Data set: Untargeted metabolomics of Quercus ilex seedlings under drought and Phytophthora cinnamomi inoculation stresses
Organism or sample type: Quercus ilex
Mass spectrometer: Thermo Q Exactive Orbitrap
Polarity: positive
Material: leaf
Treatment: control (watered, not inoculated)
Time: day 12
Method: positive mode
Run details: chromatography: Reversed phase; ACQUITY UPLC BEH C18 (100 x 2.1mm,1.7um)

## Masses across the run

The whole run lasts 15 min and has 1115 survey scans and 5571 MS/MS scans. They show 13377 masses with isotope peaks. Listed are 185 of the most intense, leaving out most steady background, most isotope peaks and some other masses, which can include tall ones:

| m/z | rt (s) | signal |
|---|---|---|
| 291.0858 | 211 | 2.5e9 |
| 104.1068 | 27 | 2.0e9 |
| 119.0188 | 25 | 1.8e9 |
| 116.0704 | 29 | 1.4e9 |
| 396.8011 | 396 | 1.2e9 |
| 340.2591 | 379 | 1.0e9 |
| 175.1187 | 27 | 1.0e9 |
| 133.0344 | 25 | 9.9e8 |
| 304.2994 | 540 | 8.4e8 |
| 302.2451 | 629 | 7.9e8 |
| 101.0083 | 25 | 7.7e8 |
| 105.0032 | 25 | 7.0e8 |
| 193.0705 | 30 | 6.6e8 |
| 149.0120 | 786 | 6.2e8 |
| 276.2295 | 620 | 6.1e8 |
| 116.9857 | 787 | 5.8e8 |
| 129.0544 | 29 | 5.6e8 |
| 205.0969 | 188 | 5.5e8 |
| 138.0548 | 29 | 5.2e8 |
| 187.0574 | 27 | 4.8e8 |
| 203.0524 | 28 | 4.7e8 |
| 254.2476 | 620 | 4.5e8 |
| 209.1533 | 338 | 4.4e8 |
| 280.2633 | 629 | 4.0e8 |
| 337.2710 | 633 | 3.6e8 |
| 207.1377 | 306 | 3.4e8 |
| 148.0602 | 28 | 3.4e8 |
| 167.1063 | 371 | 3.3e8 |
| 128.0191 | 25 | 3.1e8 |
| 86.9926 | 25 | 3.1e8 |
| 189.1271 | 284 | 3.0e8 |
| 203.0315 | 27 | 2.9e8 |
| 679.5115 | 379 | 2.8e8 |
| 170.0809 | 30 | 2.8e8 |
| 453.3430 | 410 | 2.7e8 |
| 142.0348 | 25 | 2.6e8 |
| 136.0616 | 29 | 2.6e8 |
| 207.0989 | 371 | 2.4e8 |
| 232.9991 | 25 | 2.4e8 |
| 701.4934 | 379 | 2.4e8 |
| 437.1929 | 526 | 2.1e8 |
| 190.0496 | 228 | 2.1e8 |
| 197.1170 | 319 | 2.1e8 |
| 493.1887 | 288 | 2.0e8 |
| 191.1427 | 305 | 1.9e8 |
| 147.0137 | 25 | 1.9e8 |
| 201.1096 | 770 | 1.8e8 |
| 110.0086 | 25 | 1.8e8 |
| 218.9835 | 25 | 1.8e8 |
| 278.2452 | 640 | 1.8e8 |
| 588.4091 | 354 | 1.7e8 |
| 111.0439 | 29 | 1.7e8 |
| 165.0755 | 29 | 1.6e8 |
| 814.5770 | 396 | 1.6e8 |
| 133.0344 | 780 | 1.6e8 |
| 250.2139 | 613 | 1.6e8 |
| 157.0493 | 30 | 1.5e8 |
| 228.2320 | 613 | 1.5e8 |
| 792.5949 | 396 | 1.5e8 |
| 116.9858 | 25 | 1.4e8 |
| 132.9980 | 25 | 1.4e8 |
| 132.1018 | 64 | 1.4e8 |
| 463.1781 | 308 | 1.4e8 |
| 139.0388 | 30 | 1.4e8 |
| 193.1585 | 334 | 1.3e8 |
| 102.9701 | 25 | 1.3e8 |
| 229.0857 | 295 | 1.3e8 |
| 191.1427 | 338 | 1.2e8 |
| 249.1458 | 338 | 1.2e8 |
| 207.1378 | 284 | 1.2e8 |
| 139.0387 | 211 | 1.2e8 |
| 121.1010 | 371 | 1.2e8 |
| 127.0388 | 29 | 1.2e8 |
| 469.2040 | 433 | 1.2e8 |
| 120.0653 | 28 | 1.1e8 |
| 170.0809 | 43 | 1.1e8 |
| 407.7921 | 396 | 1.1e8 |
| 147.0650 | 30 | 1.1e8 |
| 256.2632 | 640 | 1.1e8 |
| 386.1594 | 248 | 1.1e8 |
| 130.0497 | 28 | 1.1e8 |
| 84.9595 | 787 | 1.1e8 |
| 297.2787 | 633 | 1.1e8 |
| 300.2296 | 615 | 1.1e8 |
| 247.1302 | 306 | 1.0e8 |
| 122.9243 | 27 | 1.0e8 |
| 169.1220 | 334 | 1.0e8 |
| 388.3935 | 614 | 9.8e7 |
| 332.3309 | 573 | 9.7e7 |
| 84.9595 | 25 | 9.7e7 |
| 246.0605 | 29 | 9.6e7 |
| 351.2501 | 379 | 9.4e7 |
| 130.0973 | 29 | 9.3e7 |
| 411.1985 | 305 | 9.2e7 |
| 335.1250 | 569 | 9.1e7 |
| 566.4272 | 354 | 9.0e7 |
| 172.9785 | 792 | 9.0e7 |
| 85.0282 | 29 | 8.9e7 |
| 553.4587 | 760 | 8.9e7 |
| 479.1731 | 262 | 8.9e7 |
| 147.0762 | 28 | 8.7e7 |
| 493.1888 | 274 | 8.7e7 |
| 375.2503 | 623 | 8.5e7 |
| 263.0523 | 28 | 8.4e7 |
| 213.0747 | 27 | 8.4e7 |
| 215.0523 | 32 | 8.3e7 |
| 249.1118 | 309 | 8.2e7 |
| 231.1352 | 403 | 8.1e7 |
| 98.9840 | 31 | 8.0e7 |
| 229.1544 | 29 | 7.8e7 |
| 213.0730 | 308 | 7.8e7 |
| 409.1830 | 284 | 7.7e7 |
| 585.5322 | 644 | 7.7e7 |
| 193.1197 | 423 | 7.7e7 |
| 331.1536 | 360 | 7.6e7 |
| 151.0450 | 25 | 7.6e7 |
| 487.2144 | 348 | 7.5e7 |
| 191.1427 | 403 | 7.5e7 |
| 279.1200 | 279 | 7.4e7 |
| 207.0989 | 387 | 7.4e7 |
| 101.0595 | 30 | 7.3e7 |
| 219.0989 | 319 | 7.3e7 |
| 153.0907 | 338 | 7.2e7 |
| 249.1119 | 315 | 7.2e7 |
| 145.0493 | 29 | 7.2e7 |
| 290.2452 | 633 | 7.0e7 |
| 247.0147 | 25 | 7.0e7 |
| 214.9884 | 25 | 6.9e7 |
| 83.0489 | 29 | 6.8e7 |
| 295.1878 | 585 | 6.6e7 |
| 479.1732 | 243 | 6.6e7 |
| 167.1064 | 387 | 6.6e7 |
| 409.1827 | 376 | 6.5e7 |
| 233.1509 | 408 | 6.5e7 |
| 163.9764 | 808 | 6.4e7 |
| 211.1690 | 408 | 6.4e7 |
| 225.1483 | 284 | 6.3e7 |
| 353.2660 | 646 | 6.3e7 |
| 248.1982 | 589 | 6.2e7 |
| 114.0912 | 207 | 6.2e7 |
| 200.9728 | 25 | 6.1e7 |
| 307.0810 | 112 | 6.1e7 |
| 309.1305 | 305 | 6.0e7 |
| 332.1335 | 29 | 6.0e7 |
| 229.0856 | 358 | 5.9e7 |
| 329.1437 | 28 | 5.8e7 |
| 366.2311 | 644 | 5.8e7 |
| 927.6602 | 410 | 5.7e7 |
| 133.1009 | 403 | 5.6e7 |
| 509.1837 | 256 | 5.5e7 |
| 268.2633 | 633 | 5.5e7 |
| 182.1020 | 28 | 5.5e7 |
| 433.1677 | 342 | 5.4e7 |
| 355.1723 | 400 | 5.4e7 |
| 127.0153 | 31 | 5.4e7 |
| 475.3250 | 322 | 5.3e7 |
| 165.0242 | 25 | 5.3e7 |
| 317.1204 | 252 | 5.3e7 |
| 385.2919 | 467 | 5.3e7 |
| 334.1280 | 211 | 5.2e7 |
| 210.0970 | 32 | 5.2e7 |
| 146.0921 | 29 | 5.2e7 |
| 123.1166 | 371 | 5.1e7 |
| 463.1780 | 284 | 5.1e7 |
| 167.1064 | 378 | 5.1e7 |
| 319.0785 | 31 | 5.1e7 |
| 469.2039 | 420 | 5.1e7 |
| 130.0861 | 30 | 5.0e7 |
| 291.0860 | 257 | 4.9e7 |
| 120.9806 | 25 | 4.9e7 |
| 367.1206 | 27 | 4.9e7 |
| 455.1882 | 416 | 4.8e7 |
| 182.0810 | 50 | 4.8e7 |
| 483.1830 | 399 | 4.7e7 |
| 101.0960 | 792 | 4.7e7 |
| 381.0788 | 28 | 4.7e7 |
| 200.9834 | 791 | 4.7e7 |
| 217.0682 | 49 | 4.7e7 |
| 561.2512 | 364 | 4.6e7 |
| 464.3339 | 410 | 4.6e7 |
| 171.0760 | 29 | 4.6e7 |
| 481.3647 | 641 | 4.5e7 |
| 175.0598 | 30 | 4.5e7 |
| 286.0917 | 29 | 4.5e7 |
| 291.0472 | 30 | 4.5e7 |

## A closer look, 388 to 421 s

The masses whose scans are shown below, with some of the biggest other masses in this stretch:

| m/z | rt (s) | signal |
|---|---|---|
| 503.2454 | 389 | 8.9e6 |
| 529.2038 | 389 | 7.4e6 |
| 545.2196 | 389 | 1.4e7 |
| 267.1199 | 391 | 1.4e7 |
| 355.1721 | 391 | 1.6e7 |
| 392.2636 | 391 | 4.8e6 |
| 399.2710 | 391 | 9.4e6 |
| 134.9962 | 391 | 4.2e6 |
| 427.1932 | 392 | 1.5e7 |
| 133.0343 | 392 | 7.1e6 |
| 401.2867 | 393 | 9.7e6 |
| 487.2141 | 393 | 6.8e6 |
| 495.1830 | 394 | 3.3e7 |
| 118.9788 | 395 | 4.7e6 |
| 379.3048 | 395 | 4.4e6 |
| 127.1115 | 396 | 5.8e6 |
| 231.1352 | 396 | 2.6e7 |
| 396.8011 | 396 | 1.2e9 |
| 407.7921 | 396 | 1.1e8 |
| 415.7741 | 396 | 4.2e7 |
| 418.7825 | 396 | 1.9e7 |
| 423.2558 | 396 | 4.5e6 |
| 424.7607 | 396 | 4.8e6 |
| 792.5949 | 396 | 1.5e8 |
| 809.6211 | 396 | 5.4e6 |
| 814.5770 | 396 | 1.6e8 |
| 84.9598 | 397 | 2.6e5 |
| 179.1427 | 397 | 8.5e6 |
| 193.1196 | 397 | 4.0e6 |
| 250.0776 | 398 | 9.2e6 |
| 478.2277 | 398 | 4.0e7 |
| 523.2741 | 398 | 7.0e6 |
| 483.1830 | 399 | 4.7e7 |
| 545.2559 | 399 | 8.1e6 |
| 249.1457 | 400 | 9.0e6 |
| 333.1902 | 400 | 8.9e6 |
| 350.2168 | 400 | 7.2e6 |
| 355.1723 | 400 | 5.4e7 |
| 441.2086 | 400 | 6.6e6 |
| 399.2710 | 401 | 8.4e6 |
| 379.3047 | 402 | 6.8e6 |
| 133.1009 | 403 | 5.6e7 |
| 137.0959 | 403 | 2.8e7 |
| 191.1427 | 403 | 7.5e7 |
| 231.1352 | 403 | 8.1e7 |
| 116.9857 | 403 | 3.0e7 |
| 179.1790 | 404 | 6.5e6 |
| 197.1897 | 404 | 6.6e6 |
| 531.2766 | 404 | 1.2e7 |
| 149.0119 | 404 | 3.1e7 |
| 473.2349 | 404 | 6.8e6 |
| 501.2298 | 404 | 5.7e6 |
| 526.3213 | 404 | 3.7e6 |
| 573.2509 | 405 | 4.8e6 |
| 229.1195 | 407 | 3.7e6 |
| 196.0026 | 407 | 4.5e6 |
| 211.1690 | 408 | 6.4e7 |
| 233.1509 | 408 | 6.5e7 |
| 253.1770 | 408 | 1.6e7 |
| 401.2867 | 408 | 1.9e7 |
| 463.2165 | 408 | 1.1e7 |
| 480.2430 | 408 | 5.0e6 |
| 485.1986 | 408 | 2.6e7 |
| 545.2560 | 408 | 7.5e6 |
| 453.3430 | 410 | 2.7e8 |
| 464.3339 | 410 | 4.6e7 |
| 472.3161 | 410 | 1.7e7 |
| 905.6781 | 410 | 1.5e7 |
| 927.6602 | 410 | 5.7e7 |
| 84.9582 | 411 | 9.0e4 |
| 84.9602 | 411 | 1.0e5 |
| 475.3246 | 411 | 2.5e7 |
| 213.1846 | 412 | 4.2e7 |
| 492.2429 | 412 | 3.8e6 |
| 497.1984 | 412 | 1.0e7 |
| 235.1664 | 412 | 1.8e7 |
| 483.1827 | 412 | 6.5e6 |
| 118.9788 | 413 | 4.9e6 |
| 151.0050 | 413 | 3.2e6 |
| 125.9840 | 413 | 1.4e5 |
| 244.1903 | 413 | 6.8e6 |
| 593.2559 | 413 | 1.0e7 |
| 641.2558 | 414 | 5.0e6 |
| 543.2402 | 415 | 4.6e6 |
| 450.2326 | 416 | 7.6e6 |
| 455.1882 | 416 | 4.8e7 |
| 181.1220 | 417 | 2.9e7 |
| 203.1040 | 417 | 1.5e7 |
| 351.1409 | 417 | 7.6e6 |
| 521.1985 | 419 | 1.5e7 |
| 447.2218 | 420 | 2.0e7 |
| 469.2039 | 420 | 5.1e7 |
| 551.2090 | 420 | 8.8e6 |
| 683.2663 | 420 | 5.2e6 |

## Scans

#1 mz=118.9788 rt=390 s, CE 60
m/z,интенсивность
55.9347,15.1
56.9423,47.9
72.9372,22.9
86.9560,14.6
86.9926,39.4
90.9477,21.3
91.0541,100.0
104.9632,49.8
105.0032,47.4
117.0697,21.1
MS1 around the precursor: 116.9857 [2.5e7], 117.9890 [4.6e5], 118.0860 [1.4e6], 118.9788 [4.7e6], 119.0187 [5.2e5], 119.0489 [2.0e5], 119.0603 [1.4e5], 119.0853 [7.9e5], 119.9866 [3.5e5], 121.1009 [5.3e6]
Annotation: Reads as inorganic or metal-containing ion.

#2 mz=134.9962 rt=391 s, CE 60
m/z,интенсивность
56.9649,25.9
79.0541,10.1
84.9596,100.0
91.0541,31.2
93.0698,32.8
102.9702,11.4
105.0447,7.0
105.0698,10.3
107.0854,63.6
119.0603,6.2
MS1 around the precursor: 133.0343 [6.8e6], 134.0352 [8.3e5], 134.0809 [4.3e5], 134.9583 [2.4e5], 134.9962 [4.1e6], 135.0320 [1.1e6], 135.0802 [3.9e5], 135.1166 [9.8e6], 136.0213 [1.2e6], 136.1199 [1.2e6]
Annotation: Reads as inorganic or metal-containing ion. The spectrum may be mixed.

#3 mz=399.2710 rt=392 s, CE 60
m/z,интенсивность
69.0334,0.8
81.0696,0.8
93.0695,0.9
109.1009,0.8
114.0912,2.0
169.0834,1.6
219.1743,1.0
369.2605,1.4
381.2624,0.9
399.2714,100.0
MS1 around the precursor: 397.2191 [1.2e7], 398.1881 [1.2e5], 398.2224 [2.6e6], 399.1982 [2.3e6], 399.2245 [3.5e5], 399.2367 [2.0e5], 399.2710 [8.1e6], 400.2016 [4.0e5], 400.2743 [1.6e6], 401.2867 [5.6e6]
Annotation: Ion formula probably C20H40NaO6+. A better scan would help confirm this.
Peaks:
  69.0334 = C4H5O+
  81.0696 = C6H9+
  93.0695 = C7H9+
  109.1009 = C8H13+
  169.0834 = C7H14NaO3+
  219.1743 = C15H23O+
  369.2605 = C19H38NaO5+ (CH2O lost)
  399.2714 = precursor

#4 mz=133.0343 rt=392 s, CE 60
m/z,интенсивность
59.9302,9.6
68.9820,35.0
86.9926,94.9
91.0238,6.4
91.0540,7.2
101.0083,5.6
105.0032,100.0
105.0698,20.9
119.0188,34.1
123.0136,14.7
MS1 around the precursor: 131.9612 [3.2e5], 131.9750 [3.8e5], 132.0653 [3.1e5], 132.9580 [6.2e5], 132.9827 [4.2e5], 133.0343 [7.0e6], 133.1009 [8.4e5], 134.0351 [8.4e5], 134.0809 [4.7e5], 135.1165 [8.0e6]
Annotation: Reads as magnesium adduct ion (MgC3H9O4+).

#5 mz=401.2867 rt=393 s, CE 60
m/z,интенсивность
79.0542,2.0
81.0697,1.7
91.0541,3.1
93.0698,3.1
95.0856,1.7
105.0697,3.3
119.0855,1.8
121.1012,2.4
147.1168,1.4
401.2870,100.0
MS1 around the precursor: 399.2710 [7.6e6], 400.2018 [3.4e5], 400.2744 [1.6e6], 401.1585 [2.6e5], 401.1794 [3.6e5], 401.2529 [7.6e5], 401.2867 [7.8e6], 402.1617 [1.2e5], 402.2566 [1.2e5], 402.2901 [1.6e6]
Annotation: Tentatively isoleucylleucylarginine, CCC(C)C(N)C(=O)NC(CC(C)C)C(=O)NC(CCCN=C(N)N)C(=O)O or a related isomer (C18H36N6O4, [M+H]+). This spectrum alone may not be enough to confirm it.
Peaks:
  79.0542 = C6H7+
  81.0697 = C6H9+
  91.0541 = C7H7+
  93.0698 = C7H9+
  95.0856 = C7H11+
  105.0697 = C8H9+
  119.0855 = C9H11+
  121.1012 = C9H13+
  147.1168 = C11H15+
  401.2870 = precursor

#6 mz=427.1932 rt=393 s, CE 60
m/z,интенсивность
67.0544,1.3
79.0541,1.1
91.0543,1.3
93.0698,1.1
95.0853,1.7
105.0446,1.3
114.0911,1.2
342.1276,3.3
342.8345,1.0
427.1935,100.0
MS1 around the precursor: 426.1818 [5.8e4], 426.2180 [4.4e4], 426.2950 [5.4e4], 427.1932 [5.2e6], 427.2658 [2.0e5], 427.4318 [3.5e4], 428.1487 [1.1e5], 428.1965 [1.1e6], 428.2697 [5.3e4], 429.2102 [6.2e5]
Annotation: Low-mass fragments fit 114.0911 C6H12NO+, 105.0446 C6H5N2+, 95.0853 C7H11+, 93.0698 C7H9+, 91.0543 C7H7+, 79.0541 C6H7+, 67.0544 C5H7+. Formula candidates: C17H27N6O7+ 0.23. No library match.

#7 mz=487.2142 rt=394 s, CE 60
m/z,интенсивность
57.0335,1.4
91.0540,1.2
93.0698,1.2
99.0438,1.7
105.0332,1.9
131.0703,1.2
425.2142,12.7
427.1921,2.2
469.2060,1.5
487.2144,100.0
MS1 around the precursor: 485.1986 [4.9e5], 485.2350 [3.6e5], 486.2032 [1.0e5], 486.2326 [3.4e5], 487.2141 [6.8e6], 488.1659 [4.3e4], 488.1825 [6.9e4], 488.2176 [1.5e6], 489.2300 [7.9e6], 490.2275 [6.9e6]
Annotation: Ion formula probably C21H36NaO11+.
Peaks:
  57.0335 = C3H5O+
  91.0540 = C7H7+
  93.0698 = C7H9+
  99.0438 = C5H7O2+
  105.0332 = C7H5O+
  131.0703 = C6H11O3+
  425.2142 = C20H34NaO8+ (CH2O3 lost)
  487.2144 = precursor

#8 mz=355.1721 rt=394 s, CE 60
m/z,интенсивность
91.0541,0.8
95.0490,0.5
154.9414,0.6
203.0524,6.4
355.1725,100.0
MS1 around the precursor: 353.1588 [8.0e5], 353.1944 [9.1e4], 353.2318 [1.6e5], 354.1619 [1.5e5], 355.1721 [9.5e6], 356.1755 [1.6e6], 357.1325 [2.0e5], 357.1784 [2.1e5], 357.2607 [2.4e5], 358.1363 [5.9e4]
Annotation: Likely formula C16H28O7 ([M+Na]+, ion C16H28NaO7+).
Peaks:
  91.0541 = C7H7+
  95.0490 = C6H7O+
  203.0524 = C6H12NaO6+
  355.1725 = precursor
Chance of each structure for C16H28O7 [M+Na]+:
  CC1(C)C2CC(OC3OC(CO)C(O)C(O)C3O)C1(C)CC2O: 9%
  CC(C)C1(OC2OC(CO)C(O)C(O)C2O)CC=C(CO)CC1: 5%
  CC1(C)C2CC(O)C1(C)CC2OC1OC(CO)C(O)C(O)C1O: 4%
  none of these: 82%

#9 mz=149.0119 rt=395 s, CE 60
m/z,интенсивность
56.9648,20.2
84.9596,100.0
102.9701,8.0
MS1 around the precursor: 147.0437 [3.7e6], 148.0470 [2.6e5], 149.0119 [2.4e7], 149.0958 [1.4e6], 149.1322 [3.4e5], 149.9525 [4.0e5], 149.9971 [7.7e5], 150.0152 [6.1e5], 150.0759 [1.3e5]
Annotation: Reads as calcium adduct ion (CaC3H9O4+).

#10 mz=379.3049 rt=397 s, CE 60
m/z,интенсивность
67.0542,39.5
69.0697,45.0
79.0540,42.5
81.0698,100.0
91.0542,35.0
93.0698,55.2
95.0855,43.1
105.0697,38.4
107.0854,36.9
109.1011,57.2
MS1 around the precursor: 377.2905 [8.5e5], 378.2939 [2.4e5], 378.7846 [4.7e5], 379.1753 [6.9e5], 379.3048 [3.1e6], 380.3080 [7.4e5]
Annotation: Ion formula probably C20H43O6+. This spectrum alone may not be enough to confirm it.
Peaks:
  67.0542 = C5H7+
  69.0697 = C5H9+
  79.0540 = C6H7+
  81.0698 = C6H9+
  91.0542 = C7H7+
  93.0698 = C7H9+
  95.0855 = C7H11+
  105.0697 = C8H9+
  107.0854 = C8H11+
  109.1011 = C8H13+
Chance of each structure for C20H42O6 [M+H]+:
  2-[2-[2-[2-(2-decoxyethoxy)ethoxy]ethoxy]ethoxy]ethanol, CCCCCCCCCCOCCOCCOCCOCCOCCO: 27%
  none of these: 73%

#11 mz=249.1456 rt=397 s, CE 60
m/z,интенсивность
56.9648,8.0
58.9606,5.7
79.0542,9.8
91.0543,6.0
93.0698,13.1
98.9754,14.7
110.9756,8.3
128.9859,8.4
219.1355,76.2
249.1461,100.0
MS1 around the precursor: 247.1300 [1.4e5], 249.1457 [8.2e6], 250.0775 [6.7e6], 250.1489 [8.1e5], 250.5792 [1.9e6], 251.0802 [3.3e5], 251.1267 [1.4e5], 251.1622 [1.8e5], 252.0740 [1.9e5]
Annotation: Likely formula C13H22O3 ([M+Na]+, ion C13H22NaO3+). This ion alone may not settle the call.
Peaks:
  79.0542 = C6H7+
  91.0543 = C7H7+
  93.0698 = C7H9+
  219.1355 = C12H20NaO2+ (CH2O lost)
  249.1461 = precursor

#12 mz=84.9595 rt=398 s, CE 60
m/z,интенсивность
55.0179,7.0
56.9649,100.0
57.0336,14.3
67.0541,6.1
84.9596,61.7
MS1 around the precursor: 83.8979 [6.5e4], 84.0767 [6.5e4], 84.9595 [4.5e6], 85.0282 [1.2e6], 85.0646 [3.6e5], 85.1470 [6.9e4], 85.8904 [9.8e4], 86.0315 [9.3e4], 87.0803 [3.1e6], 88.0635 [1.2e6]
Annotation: Reads as inorganic or metal-containing ion.

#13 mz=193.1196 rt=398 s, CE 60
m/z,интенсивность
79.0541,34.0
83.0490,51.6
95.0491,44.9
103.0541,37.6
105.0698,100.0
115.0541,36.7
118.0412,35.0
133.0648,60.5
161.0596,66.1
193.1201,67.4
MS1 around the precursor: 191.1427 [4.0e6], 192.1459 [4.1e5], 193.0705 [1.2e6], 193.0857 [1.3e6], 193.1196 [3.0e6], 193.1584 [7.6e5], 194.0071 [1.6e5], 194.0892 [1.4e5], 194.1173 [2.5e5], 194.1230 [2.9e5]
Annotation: Likely formula C10H18O2 ([M+Na]+, ion C10H18NaO2+). The spectrum may be mixed.
Peaks:
  79.0541 = C6H7+
  83.0490 = C5H7O+
  95.0491 = C6H7O+
  105.0698 = C8H9+
  193.1201 = precursor
Chance of each structure for C10H18O2 [M+Na]+:
  Sobrerol, CC1=CCC(C(C)(C)O)CC1O: 41%
  2-exo-hydroxy-1,8-cineole, CC1(C)OC2(C)CCC1CC2O: 7%
  1,7,7-trimethylbicyclo[2.2.1]heptane-2,3-diol, CC1(C)C2CCC1(C)C(O)C2O: 4%
  2-[(1S)-4-(hydroxymethyl)cyclohex-3-en-1-yl]propan-2-ol, CC(C)(O)C1CC=C(CO)CC1: 3%
  CC1(C)C2CC(O)C(C)(O)C1C2: 3%
  none of these: 42%

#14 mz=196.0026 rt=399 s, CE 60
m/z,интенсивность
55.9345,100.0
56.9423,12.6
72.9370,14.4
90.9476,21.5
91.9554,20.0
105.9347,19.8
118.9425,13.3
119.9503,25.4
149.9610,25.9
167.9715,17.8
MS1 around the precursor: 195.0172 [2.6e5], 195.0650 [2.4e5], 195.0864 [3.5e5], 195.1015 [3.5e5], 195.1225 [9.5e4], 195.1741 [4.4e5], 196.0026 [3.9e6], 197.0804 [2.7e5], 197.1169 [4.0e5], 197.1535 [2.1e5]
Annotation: Reads as inorganic or metal-containing ion.

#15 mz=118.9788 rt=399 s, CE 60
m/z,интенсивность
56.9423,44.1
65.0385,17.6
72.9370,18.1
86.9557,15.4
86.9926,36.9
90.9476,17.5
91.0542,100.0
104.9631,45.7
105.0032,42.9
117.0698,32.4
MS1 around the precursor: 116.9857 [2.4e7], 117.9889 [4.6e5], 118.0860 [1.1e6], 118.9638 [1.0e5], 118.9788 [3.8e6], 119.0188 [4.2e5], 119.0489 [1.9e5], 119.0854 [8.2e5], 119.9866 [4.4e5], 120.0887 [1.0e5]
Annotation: Reads as inorganic or metal-containing ion.

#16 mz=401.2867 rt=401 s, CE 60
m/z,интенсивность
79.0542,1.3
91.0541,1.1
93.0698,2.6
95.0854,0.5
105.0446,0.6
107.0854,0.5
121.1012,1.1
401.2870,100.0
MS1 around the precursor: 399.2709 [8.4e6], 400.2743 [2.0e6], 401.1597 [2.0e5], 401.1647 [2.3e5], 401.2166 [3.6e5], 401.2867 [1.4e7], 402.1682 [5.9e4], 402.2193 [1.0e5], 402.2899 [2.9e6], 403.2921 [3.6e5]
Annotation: Low-mass fragments fit 121.1012 C9H13+, 107.0854 C8H11+, 105.0446 C6H5N2+, 95.0854 C7H11+, 93.0698 C7H9+, 91.0541 C7H7+, 79.0542 C6H7+. Formula: undetermined. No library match.

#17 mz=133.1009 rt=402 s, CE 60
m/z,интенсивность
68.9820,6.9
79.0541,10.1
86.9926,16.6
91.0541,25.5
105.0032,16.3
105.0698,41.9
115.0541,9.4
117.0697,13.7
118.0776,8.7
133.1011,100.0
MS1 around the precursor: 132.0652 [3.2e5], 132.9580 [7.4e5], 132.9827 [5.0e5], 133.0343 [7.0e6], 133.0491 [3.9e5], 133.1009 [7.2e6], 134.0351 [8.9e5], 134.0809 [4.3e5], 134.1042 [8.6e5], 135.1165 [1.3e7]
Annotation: Ion formula C10H13+; adduct and structure open. Class: Benzene and substituted derivatives. A better scan would help confirm this. The spectrum may be mixed.
Peaks:
  79.0541 = C6H7+ (C4H6 lost)
  91.0541 = C7H7+ (C3H6 lost)
  105.0698 = C8H9+ (C2H4 lost)
  117.0697 = C9H9+ (CH4 lost)
  118.0776 = C9H10+•
  133.1011 = precursor

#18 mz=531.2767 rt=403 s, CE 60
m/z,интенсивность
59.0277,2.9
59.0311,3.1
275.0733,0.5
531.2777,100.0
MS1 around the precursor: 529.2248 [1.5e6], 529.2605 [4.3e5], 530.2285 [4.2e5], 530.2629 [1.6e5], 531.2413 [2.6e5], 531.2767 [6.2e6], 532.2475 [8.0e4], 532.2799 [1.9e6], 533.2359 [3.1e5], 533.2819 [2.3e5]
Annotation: Ion formula C24H44NaO11+; adduct and structure open. This ion alone may not settle the call.

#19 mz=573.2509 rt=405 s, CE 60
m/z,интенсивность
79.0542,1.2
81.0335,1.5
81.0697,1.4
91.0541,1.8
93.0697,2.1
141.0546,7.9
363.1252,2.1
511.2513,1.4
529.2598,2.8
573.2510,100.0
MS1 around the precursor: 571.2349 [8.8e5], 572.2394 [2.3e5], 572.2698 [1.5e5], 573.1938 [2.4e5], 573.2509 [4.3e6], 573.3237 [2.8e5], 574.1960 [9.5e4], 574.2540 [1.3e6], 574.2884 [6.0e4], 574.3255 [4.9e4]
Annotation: Low-mass fragments fit 141.0546 C7H9O3+, 93.0697 C7H9+, 91.0541 C7H7+, 81.0697 C6H9+, 81.0335 C5H5O+, 79.0542 C6H7+. Formula: undetermined. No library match.

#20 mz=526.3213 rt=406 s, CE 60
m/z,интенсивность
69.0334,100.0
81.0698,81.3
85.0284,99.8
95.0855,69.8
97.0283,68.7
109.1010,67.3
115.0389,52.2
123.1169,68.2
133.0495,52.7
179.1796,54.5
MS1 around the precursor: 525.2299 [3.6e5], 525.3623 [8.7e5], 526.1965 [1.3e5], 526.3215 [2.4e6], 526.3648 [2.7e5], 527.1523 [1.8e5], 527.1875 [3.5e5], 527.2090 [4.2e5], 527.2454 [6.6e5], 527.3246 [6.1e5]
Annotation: Tentatively CC(O)CCC1C(C)CC(OC2OC(COC3OCC(O)(CO)C3O)C(O)C(O)C2O)CC1(C)C or a related isomer (C24H44O11, [M+NH4]+).
Peaks:
  69.0334 = C4H5O+
  81.0698 = C6H9+
  85.0284 = C4H5O2+
  95.0855 = C7H11+
  97.0283 = C5H5O2+
  109.1010 = C8H13+
  115.0389 = C5H7O3+
  123.1169 = C9H15+
  133.0495 = C5H9O4+
  179.1796 = C13H23+

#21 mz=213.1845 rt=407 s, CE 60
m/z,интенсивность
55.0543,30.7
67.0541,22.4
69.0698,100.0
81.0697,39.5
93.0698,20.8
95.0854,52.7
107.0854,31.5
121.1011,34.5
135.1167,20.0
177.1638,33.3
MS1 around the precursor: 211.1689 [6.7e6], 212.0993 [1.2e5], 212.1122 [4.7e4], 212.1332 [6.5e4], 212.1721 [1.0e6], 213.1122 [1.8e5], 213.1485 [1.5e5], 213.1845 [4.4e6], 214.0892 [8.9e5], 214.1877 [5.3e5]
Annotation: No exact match. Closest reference: FA 16:1 ([M+H]+ 255.2319), shifted by -42.0470 (-C3H6). That gives C13H24O2 ([M+H]+). Suggests C3H6 fewer (shorter chain). The formula is firmer than the structure.
Peaks:
  55.0543 = C4H7+
  67.0541 = C5H7+
  69.0698 = C5H9+
  81.0697 = C6H9+
  93.0698 = C7H9+
  95.0854 = C7H11+
  107.0854 = C8H11+
  135.1167 = C10H15+
  177.1638 = C13H21+ (2 H2O lost)

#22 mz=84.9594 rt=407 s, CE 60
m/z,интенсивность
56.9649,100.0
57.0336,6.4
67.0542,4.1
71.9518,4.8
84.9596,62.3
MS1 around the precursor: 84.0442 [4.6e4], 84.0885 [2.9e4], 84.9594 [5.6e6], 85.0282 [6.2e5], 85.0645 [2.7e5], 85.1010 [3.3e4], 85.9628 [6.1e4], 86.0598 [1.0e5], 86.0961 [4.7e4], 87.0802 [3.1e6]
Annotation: Reads as inorganic or metal-containing ion.

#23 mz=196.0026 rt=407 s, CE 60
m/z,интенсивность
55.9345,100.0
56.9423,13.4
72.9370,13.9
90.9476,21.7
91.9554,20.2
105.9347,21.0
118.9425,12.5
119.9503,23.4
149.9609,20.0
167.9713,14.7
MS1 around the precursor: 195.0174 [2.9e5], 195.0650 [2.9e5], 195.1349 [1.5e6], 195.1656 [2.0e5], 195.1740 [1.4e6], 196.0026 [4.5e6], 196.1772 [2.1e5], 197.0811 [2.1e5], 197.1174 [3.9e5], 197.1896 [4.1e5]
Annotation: Reads as inorganic or metal-containing ion.

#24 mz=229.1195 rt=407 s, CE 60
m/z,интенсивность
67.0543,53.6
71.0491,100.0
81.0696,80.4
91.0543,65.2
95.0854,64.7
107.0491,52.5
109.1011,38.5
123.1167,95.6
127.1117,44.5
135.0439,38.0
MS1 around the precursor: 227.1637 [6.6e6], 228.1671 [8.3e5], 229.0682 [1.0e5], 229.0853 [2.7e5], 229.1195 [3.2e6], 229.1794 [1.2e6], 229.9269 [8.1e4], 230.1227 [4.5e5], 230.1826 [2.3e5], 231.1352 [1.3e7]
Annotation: Ion formula C13H18NaO2+; adduct and structure open. This ion alone may not settle the call.
Peaks:
  67.0543 = C5H7+
  71.0491 = C4H7O+
  81.0696 = C6H9+
  91.0543 = C7H7+
  95.0854 = C7H11+
  107.0491 = C7H7O+
  109.1011 = C8H13+
  123.1167 = C9H15+
  127.1117 = C8H15O+
  135.0439 = C8H7O2+ (C5H11Na lost)

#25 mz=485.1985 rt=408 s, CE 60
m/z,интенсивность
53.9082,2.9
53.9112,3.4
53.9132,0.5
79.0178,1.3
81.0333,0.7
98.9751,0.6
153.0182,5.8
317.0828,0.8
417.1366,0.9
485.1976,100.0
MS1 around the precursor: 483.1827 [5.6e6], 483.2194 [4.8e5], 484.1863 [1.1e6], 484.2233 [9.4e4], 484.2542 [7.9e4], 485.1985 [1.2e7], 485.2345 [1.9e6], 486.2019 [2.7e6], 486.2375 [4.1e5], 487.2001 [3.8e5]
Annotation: Ion formula C21H34NaO11+; adduct and structure open. This ion alone may not settle the call.
Peaks:
  79.0178 = C5H3O+
  81.0333 = C5H5O+
  153.0182 = C7H5O4+
  417.1366 = C16H26NaO11+ (C5H8 lost)
  485.1976 = precursor

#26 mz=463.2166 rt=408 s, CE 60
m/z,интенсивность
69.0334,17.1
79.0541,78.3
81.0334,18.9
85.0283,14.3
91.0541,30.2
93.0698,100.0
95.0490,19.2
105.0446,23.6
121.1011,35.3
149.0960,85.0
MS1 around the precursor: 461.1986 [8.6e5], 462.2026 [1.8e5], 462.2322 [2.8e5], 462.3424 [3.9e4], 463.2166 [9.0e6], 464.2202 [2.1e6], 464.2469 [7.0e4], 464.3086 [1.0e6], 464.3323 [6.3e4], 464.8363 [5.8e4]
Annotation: Comes out with scan 25, and the two masses fit one molecule, C21H34O11, as [M+Na]+ there and [M+H]+ here. That would make the ion C21H35O11+.
Peaks:
  69.0334 = C4H5O+
  79.0541 = C6H7+
  81.0334 = C5H5O+
  85.0283 = C4H5O2+
  91.0541 = C7H7+
  93.0698 = C7H9+
  95.0490 = C6H7O+
  121.1011 = C9H13+
  149.0960 = C10H13O+

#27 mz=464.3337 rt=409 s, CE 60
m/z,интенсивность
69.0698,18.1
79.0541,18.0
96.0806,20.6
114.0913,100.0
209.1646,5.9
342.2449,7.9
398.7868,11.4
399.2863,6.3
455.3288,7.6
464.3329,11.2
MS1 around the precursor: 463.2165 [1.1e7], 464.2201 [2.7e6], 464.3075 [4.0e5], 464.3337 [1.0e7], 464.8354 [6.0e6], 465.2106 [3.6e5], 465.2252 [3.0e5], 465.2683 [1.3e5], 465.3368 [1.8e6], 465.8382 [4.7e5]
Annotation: Reads as multiply charged ion. This ion alone may not settle the call.

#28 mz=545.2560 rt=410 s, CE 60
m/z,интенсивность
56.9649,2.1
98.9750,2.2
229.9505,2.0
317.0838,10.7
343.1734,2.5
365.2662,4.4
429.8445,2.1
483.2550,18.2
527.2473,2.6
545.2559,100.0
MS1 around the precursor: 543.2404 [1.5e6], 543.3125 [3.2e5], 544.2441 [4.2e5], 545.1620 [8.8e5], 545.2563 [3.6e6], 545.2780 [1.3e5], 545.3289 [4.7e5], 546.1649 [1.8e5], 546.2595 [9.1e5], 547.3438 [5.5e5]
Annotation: Ion formula probably C24H42NaO12+. A better scan would help confirm this.
Peaks:
  317.0838 = C11H18NaO9+
  343.1734 = C15H28NaO7+
  365.2662 = C20H38NaO4+
  483.2550 = C23H40NaO9+ (CH2O3 lost)
  527.2473 = C24H40NaO11+ (H2O lost)
  545.2559 = precursor

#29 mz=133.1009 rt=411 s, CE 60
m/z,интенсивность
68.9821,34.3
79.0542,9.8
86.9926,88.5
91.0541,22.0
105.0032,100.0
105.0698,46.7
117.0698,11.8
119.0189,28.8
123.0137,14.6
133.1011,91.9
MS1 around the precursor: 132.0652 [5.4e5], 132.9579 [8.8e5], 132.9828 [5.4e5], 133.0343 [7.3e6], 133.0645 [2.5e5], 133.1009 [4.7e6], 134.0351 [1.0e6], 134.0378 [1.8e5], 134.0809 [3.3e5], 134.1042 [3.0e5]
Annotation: Ion formula C10H13+; adduct and structure open. This ion alone may not settle the call. Some main peaks are unassigned, so the spectrum may be mixed. The spectrum may be mixed.

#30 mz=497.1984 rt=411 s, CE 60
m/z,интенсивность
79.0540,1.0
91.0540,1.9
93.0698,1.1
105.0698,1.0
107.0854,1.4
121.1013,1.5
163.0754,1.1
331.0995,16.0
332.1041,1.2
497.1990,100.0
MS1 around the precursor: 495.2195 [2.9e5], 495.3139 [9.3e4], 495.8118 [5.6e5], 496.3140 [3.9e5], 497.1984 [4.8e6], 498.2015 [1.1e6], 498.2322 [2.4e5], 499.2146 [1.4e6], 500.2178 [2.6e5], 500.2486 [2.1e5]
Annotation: Likely formula C22H34O11 ([M+Na]+, ion C22H34NaO11+).
Peaks:
  79.0540 = C6H7+
  91.0540 = C7H7+
  93.0698 = C7H9+
  105.0698 = C8H9+
  107.0854 = C8H11+
  121.1013 = C9H13+
  163.0754 = C10H11O2+
  331.0995 = C12H20NaO9+
  497.1990 = precursor
Chance of each structure for C22H34O11 [M+Na]+:
  Cc1cc(OC2OC(COC3OC(C)C(O)C(O)C3O)C(O)C(O)C2O)c(C(C)C)cc1O (in silico): 7%
  Cc1cc(OC2OC(CO)C(O)C(O)C2OC2OC(C)C(O)C(O)C2O)c(C(C)C)cc1O: 5%
  none of these: 88%

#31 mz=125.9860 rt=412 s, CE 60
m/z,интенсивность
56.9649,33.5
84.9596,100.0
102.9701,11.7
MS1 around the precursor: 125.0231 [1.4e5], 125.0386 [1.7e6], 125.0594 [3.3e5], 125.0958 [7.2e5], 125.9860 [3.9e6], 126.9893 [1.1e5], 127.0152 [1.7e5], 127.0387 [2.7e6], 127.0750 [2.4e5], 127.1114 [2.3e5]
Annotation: Reads as calcium adduct ion (CaC3H4NO2+).

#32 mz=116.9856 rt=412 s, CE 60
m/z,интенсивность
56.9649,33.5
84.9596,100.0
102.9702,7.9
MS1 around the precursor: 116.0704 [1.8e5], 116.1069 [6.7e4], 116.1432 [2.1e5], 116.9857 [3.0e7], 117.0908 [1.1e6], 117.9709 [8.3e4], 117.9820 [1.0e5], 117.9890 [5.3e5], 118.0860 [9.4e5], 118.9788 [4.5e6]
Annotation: Reads as inorganic or metal-containing ion.

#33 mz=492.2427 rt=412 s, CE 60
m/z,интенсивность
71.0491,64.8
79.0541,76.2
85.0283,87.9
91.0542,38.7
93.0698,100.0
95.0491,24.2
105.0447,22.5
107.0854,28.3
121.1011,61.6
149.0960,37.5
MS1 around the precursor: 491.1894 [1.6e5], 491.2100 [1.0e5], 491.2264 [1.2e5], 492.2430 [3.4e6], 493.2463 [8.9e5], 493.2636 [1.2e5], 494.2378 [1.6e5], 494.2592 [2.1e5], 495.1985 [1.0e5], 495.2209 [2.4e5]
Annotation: Comes out with scan 30, and the two masses fit one molecule, C22H34O11, as [M+Na]+ there and [M+NH4]+ here. So this ion is probably C22H38NO11+.
Peaks:
  71.0491 = C4H7O+
  79.0541 = C6H7+
  85.0283 = C4H5O2+
  91.0542 = C7H7+
  93.0698 = C7H9+
  95.0491 = C6H7O+
  107.0854 = C8H11+
  121.1011 = C9H13+
  149.0960 = C10H13O+

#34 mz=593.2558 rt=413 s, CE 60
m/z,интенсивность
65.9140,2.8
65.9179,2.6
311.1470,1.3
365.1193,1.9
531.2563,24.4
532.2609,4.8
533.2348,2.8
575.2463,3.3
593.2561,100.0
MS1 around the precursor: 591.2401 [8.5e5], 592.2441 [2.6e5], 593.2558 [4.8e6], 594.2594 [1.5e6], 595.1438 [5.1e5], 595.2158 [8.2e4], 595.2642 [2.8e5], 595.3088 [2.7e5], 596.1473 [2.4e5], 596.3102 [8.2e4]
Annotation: Likely formula C28H42O12 ([M+Na]+, ion C28H42NaO12+).
Peaks:
  311.1470 = C14H24NaO6+
  365.1193 = C16H22NaO8+
  531.2563 = C27H40NaO9+ (CH2O3 lost)
  533.2348 = C26H38NaO10+ (C2H4O2 lost)
  575.2463 = C28H40NaO11+ (H2O lost)
  593.2561 = precursor

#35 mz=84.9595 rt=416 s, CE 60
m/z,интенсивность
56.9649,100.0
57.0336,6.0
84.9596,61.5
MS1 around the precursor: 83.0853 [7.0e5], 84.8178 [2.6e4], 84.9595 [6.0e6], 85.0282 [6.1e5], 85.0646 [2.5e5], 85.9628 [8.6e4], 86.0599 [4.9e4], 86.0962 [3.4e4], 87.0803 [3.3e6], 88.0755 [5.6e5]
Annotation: Reads as inorganic or metal-containing ion.

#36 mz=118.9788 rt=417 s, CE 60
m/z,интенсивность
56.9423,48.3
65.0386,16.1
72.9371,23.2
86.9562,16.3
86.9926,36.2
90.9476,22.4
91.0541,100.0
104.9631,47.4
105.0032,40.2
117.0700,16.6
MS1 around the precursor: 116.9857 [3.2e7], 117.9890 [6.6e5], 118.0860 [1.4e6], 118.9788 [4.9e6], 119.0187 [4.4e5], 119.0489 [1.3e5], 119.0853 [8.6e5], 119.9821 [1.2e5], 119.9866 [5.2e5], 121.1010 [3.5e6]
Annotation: Precursor loses C2H4 to 90.9476, C2H6O to 72.9371. Formula: undetermined. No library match.

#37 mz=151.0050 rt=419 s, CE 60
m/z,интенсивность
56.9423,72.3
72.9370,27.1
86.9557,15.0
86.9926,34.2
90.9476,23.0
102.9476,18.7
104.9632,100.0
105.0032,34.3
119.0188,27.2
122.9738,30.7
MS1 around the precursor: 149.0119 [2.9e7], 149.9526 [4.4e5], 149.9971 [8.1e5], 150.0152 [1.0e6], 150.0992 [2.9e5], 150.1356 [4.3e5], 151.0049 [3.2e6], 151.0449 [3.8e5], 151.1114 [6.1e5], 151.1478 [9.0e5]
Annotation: Reads as inorganic or metal-containing ion.

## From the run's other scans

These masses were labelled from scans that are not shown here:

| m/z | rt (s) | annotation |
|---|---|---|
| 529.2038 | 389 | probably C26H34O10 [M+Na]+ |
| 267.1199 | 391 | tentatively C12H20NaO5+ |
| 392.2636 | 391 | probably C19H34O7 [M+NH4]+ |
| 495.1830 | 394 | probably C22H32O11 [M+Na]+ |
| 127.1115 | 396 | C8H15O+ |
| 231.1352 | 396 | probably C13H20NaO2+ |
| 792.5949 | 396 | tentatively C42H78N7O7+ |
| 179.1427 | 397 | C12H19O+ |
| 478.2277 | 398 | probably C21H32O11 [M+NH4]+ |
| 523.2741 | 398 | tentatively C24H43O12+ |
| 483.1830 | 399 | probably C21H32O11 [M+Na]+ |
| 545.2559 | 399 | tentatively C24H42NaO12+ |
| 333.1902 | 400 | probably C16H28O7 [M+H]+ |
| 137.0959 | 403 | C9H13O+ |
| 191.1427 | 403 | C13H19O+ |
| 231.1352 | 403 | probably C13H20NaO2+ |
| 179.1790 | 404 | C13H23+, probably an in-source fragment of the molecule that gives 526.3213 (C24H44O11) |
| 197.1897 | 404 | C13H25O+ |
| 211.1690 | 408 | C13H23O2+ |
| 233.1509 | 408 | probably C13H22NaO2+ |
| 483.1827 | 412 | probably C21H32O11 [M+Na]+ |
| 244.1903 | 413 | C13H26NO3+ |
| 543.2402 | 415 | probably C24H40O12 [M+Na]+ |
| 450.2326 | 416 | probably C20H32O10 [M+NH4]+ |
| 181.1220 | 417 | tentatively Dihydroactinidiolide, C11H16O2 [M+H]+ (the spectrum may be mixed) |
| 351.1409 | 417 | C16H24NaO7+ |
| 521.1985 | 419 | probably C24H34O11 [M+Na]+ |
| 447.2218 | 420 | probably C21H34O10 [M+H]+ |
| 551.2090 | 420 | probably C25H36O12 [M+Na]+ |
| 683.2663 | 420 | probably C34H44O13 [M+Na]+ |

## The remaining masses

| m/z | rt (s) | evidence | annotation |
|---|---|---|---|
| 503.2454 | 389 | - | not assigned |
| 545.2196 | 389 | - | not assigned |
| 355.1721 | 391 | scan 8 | probably C16H28O7 [M+Na]+ |
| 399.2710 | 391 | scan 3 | tentatively C20H40NaO6+ |
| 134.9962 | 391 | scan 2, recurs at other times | probably an inorganic or metal-containing ion (perhaps background, or a peak's tail) |
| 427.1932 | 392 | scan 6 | not assigned |
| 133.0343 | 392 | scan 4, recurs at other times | probably a magnesium adduct ion (perhaps background, or a peak's tail) |
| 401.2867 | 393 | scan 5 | tentatively isoleucylleucylarginine or an isomer, C18H36N6O4 [M+H]+ |
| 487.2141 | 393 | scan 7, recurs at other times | tentatively C21H36NaO11+ (perhaps background, or a peak's tail) |
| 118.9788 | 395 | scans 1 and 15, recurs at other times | probably an inorganic or metal-containing ion (perhaps background, or a peak's tail) |
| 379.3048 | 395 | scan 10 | tentatively C20H43O6+ |
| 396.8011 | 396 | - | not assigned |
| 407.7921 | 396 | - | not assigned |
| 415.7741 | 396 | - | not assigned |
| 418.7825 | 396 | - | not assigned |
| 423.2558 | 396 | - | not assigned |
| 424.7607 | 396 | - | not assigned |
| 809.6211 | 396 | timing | probably [M+NH4]+ of the molecule that gives 792.5949 (tentatively C42H77N7O7) |
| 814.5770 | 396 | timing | probably [M+Na]+ of the molecule that gives 792.5949 (tentatively C42H77N7O7) |
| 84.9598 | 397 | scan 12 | probably an inorganic or metal-containing ion |
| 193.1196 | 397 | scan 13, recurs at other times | probably C10H18O2 [M+Na]+ (the spectrum may be mixed) (perhaps background, or a peak's tail) |
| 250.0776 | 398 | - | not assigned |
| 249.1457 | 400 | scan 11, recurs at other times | probably C13H22O3 [M+Na]+ (perhaps background, or a peak's tail) |
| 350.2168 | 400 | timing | probably [M+NH4]+ of the molecule that gives 333.1902 (C16H28O7) |
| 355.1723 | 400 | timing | probably [M+Na]+ of the molecule that gives 333.1902 (C16H28O7) |
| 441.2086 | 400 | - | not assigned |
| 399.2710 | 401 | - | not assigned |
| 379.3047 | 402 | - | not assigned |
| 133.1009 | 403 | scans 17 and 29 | probably C10H13+ (the spectrum may be mixed) |
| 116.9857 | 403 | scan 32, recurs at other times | probably an inorganic or metal-containing ion (perhaps background, or a peak's tail) |
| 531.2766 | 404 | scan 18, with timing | probably [M+Na]+ of the molecule that gives 526.3213 (C24H44O11) |
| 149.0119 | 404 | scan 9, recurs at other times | probably a calcium adduct ion (perhaps background, or a peak's tail) |
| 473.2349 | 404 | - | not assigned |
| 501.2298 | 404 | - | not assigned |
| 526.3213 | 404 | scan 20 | tentatively CC(O)CCC1C(C)CC(OC2OC(COC3OCC(O)(CO)C3O)C(O)C(O)C2O)CC1(C)C or an isomer, C24H44O11 [M+NH4]+ |
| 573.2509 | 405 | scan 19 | not assigned |
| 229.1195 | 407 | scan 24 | probably C13H18NaO2+ |
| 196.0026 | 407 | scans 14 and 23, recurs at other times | probably an inorganic or metal-containing ion (perhaps background, or a peak's tail) |
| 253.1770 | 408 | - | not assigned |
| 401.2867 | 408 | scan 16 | not assigned |
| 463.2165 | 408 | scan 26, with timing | probably [M+H]+ of the molecule that gives 485.1986 (C21H34O11) |
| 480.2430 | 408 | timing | probably [M+NH4]+ of the molecule that gives 485.1986 (C21H34O11) |
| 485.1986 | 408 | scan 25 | probably C21H34NaO11+, which with 463.2165 and 480.2430 fits [M+Na]+ of C21H34O11 |
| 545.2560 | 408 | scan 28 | tentatively C24H42NaO12+ |
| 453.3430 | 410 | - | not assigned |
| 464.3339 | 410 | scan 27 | probably a multiply charged ion |
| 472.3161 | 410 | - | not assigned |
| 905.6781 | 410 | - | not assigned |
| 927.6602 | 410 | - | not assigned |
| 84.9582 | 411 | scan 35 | probably an inorganic or metal-containing ion |
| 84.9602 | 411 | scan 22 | probably an inorganic or metal-containing ion |
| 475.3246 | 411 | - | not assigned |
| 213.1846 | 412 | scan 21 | probably C13H24O2 [M+H]+ |
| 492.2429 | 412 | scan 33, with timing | probably [M+NH4]+ of the molecule that gives 497.1984 (C22H34O11) |
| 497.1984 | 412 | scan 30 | probably C22H34O11 [M+Na]+ |
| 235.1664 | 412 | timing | probably [M+Na]+ of the molecule that gives 213.1846 (C13H24O2) |
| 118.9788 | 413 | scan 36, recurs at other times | not assigned (perhaps background, or a peak's tail) |
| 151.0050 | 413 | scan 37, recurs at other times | probably an inorganic or metal-containing ion (perhaps background, or a peak's tail) |
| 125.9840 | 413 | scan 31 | probably a calcium adduct ion |
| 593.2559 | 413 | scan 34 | probably C28H42O12 [M+Na]+ |
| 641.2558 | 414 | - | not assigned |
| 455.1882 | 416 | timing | probably [M+Na]+ of the molecule that gives 450.2326 (C20H32O10) |
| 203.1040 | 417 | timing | probably [M+Na]+ of the molecule that gives 181.1220 (tentatively Dihydroactinidiolide) |
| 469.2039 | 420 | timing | probably [M+Na]+ of the molecule that gives 447.2218 (C21H34O10) |

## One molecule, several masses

- At 396 s, 3 masses probably come from one molecule, C42H77N7O7: 792.5949 [M+H]+, 814.5770 [M+Na]+ and 809.6211 [M+NH4]+.
- At 400 s, 3 masses probably come from one molecule, C16H28O7: 333.1902 [M+H]+, 355.1723 [M+Na]+ and 350.2168 [M+NH4]+.
- At 404 s, 3 masses probably come from one molecule, tentatively CC(O)CCC1C(C)CC(OC2OC(COC3OCC(O)(CO)C3O)C(O)C(O)C2O)CC1(C)C or an isomer (C24H44O11): 526.3213 [M+NH4]+, 531.2766 [M+Na]+ and 179.1790 fragment.
- At 408 s, 3 masses probably come from one molecule, C21H34O11: 485.1986 [M+Na]+, 463.2165 [M+H]+ and 480.2430 [M+NH4]+.
- At 412 s, 2 masses probably come from one molecule, C13H24O2: 213.1846 [M+H]+ and 235.1664 [M+Na]+.
- At 412 s, 2 masses probably come from one molecule, C22H34O11: 497.1984 [M+Na]+ and 492.2429 [M+NH4]+.
- At 416 s, 2 masses probably come from one molecule, C20H32O10: 450.2326 [M+NH4]+ and 455.1882 [M+Na]+.
- At 417 s, 2 masses probably come from one molecule, tentatively Dihydroactinidiolide (C11H16O2): 181.1220 [M+H]+ and 203.1040 [M+Na]+.
- At 420 s, 2 masses probably come from one molecule, C21H34O10: 447.2218 [M+H]+ and 469.2039 [M+Na]+.